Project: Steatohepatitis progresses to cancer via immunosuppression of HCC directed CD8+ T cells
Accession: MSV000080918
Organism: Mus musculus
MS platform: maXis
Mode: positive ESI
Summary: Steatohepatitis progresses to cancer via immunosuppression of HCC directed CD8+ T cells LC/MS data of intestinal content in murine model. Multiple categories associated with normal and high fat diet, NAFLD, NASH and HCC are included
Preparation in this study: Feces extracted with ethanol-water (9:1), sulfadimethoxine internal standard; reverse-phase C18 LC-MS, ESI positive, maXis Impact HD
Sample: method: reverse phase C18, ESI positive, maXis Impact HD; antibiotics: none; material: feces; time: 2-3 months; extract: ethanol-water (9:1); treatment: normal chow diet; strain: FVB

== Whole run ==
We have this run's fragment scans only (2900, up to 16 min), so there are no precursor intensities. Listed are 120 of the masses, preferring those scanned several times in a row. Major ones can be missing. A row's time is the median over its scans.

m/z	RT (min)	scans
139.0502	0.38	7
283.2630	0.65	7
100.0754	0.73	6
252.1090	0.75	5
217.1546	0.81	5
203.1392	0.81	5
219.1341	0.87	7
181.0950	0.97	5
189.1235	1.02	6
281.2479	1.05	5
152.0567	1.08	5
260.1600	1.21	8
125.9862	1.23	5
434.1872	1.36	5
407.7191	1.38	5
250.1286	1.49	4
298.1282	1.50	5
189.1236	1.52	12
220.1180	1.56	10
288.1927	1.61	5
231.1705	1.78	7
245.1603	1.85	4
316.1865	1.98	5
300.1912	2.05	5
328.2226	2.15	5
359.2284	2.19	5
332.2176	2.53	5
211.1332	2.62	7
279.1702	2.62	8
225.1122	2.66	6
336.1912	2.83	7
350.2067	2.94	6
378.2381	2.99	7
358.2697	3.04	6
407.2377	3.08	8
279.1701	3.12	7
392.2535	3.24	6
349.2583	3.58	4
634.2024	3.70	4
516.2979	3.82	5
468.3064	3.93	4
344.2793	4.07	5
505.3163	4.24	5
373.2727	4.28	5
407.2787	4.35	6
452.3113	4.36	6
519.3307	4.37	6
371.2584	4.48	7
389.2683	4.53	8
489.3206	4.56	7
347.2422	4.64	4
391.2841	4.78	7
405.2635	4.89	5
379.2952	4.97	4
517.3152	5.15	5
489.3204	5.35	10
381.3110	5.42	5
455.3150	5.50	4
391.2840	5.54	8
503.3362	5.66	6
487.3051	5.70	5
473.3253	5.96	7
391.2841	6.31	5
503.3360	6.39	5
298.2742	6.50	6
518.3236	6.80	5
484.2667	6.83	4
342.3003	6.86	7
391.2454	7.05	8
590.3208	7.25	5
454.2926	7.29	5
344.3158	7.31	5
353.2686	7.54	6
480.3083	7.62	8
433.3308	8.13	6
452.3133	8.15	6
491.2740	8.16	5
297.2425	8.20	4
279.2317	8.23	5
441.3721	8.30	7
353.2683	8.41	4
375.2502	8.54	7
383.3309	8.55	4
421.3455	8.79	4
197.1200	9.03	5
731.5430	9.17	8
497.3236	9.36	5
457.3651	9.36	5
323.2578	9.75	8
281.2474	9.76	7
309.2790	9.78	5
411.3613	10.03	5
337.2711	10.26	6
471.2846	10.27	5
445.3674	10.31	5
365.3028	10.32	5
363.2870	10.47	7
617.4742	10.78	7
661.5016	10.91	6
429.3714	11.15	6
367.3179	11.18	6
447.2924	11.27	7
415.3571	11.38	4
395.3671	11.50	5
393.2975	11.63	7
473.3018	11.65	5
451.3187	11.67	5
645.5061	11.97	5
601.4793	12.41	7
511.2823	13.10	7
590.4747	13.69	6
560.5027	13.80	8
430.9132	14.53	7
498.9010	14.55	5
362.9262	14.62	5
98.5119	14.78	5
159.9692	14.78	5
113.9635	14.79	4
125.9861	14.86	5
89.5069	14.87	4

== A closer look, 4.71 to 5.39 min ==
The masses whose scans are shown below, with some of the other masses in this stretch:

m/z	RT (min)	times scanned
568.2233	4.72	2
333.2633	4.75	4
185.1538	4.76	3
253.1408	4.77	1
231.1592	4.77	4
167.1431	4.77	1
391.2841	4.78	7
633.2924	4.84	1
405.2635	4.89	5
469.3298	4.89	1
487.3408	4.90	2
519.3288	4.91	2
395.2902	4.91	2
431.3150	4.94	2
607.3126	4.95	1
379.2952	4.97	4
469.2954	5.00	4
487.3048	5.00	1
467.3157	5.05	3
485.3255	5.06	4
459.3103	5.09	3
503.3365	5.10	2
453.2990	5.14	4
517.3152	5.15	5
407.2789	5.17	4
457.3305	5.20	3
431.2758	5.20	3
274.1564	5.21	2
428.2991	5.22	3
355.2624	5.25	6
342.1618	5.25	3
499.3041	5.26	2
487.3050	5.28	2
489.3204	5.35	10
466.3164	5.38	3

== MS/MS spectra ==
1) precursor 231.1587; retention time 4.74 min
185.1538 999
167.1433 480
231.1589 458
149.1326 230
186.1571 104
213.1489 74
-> Likely formula C12H22O4 ([M+H]+, ion C12H23O4+). Confidence 0.98.
Fragment ions:
149.1326: C11H17+
167.1433: C11H19O+ (CH2O2 + H2O lost)
185.1538: C11H21O2+ (CH2O2 lost)
213.1489: C12H21O3+ (H2O lost)
231.1589: precursor

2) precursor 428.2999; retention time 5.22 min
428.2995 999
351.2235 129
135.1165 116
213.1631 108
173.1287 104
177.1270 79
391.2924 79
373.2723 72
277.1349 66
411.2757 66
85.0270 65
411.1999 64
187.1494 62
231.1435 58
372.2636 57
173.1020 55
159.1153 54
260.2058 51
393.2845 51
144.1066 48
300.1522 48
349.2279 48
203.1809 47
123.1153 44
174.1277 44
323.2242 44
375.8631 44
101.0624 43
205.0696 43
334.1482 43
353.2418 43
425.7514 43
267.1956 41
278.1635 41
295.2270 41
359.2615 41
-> Best ion formula, uncertain: C23H42NO6+. A better scan would help confirm this.

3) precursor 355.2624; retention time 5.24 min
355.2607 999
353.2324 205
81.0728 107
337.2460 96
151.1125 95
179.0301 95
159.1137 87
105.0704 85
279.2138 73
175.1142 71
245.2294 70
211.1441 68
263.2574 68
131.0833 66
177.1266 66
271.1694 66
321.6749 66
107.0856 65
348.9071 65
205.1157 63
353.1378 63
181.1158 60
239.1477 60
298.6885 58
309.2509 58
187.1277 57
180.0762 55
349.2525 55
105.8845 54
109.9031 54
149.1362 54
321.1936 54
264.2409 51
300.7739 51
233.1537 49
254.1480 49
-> By mass alone: 107.0856 C8H11+, 105.0704 C8H9+.

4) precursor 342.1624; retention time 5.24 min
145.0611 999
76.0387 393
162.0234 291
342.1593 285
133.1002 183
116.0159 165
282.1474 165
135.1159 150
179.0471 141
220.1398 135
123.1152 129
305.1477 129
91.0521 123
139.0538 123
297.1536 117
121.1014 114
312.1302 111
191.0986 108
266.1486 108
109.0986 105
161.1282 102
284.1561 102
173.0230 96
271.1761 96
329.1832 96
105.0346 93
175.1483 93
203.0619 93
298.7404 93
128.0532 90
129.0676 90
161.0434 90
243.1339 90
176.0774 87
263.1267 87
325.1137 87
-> By mass alone: 145.0611 C5H9N2O3+, 121.1014 C9H13+, 76.0387 C2H6NO2+.

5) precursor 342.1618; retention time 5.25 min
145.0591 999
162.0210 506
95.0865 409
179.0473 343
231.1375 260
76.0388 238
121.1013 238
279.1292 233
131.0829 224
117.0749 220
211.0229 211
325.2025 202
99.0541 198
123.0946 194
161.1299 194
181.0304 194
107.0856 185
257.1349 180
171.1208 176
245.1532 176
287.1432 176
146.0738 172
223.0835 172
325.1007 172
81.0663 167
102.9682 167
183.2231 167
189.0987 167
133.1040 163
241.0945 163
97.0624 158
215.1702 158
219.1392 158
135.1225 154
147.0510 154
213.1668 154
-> By mass alone: 121.1013 C9H13+, 107.0856 C8H11+, 76.0388 C2H6NO2+.

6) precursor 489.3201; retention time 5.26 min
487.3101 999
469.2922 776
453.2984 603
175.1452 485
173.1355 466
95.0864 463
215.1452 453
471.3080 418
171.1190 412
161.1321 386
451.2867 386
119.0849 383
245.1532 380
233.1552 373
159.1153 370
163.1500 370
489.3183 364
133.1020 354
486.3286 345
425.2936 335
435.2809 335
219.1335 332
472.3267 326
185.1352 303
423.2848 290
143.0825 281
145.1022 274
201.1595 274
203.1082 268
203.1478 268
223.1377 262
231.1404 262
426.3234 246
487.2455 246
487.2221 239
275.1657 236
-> Best ion formula, uncertain: C29H45O6+.

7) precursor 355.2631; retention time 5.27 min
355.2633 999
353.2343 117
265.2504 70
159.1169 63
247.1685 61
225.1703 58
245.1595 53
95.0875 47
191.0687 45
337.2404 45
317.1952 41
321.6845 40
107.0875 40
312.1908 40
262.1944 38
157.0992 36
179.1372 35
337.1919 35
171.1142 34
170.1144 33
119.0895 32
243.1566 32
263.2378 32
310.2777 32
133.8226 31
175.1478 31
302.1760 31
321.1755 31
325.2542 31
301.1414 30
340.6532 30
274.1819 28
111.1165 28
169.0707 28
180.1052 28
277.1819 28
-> Best ion formula, uncertain: C24H35O2+.

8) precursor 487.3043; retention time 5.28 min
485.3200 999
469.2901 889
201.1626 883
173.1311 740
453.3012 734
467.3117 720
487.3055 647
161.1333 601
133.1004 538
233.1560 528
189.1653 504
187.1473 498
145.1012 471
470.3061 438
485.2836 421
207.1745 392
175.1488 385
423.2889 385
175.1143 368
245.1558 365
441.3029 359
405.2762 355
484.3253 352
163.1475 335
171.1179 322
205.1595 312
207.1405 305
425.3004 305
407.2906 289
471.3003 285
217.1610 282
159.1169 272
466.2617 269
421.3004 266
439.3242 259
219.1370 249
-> Ion formula C29H43O6+; adduct and structure open.

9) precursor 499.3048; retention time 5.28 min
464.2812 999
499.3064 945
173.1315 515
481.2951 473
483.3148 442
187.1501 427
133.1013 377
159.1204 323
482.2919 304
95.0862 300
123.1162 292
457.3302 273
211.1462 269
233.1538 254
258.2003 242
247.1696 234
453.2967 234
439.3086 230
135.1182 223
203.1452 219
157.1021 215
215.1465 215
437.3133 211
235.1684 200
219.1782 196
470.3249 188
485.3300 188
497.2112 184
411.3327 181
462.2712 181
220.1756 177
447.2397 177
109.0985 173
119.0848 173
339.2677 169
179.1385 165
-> Best ion formula, uncertain: C30H43O6+.

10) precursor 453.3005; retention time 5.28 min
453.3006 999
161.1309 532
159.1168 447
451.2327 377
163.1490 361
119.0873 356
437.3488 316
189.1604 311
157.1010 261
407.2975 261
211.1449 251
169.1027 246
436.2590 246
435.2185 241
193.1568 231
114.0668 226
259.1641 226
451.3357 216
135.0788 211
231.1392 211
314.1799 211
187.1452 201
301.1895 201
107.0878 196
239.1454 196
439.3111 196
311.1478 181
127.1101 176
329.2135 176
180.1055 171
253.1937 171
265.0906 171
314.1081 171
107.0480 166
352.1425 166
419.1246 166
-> Best ion formula, uncertain: C29H41O4+.

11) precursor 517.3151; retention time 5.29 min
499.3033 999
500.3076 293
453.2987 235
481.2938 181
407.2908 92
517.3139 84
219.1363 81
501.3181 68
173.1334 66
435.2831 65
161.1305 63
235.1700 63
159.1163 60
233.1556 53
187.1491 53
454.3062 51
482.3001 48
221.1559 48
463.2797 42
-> Ion formula C30H45O7+; adduct and structure open. A better scan would help confirm this. Confidence 0.97.
Fragment ions:
159.1163: C12H15+
235.1700: C15H23O2+
453.2987: C29H41O4+ (CH2O2 + H2O lost)
481.2938: C30H41O5+ (2 H2O lost)
499.3033: C30H43O6+ (H2O lost)
517.3139: precursor

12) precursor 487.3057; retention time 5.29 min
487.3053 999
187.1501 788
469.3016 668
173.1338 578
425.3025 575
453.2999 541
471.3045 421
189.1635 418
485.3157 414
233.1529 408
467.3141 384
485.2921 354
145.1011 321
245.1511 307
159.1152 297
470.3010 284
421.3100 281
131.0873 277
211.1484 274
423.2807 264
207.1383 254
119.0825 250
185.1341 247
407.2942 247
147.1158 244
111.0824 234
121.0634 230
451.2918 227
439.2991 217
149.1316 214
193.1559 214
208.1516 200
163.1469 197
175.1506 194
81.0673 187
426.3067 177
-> Best ion formula, uncertain: C29H43O6+.

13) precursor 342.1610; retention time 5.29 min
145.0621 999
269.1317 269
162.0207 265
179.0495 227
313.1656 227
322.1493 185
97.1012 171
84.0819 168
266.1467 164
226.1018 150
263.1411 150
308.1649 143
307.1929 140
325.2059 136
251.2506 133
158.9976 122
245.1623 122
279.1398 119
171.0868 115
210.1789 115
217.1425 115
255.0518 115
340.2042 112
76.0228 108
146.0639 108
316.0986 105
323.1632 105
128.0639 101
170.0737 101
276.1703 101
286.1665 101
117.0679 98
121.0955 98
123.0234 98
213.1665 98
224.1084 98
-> By mass alone: 97.1012 C7H13+.

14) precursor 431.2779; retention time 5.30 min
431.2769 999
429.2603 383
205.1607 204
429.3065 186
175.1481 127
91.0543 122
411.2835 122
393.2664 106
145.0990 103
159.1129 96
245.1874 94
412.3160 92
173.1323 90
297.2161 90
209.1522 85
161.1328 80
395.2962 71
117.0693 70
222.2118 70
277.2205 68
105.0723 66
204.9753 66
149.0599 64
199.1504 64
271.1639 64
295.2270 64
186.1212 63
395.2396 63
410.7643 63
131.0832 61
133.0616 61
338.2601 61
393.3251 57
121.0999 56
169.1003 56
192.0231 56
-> Ion formula C24H40NaO5+; adduct and structure open. A better scan would help confirm this.

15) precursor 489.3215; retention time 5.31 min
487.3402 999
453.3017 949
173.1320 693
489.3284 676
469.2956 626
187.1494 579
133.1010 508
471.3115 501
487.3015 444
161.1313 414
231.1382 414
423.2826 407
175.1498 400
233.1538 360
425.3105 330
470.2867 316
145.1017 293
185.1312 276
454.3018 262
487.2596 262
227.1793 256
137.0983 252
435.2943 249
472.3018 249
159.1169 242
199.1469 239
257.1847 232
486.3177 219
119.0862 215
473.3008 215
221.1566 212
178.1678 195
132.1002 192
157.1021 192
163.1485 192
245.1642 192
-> Precursor loses H2O to 471.3115, 2 H2O to 453.3017. By mass alone: 173.1320 C13H17+, 163.1485 C12H19+, 159.1169 C12H15+, 145.1017 C11H13+, 133.1010 C10H13+, 119.0862 C9H11+.

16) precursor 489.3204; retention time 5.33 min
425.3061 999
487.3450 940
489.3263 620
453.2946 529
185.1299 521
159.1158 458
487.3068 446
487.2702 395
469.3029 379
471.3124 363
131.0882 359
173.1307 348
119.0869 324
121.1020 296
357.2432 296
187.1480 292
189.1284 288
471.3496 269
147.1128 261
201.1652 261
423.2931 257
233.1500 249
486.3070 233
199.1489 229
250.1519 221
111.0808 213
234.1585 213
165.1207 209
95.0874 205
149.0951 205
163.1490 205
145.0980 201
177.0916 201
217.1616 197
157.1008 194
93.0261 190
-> By mass alone: 157.1008 C12H13+, 147.1128 C6H15N2O2+, 111.0808 C7H11O+.

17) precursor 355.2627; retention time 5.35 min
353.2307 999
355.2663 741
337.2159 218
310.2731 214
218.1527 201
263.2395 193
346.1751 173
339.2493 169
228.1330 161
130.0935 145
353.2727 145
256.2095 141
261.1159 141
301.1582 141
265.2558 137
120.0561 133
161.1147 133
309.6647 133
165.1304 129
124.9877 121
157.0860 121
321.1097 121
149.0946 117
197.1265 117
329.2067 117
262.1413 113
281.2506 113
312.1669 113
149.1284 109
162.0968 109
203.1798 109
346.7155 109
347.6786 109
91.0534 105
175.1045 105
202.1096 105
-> By mass alone: 149.1284 C6H17N2O2+.

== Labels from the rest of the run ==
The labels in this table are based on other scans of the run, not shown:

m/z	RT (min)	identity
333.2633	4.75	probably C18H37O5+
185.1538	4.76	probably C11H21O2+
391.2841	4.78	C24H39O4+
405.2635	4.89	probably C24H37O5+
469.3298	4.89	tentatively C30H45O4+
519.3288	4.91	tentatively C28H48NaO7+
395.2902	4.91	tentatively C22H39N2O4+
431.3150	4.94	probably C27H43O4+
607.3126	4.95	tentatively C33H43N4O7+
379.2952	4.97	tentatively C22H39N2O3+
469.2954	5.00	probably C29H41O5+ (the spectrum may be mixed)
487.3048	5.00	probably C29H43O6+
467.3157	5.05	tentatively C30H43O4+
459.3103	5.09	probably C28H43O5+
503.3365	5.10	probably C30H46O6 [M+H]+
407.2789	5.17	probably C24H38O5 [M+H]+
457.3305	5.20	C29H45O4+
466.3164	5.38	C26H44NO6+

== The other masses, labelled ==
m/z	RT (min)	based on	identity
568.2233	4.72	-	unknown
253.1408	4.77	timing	probably [M+Na]+ of the molecule that gives 231.1592 (C12H22O4)
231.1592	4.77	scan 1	probably C12H22O4 [M+H]+
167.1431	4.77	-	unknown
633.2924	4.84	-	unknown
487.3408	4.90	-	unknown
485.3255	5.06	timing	probably [M+H-H2O]+ of the molecule that gives 503.3365 (C30H46O6)
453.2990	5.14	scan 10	tentatively C29H41O4+
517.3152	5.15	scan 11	probably C30H45O7+
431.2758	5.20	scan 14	probably C24H40NaO5+
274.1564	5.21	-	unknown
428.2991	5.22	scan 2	tentatively C23H42NO6+
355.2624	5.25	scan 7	tentatively C24H35O2+
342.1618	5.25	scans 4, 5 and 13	unknown
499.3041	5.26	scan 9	tentatively C30H43O6+
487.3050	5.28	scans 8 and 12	probably C29H43O6+
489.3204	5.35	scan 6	tentatively C29H45O6+

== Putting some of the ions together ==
- At 4.77 min, 2 masses probably come from one molecule, C12H22O4: 231.1592 [M+H]+ and 253.1408 [M+Na]+.
- At 5.10 min, 2 masses probably come from one molecule, C30H46O6: 503.3365 [M+H]+ and 485.3255 [M+H-H2O]+.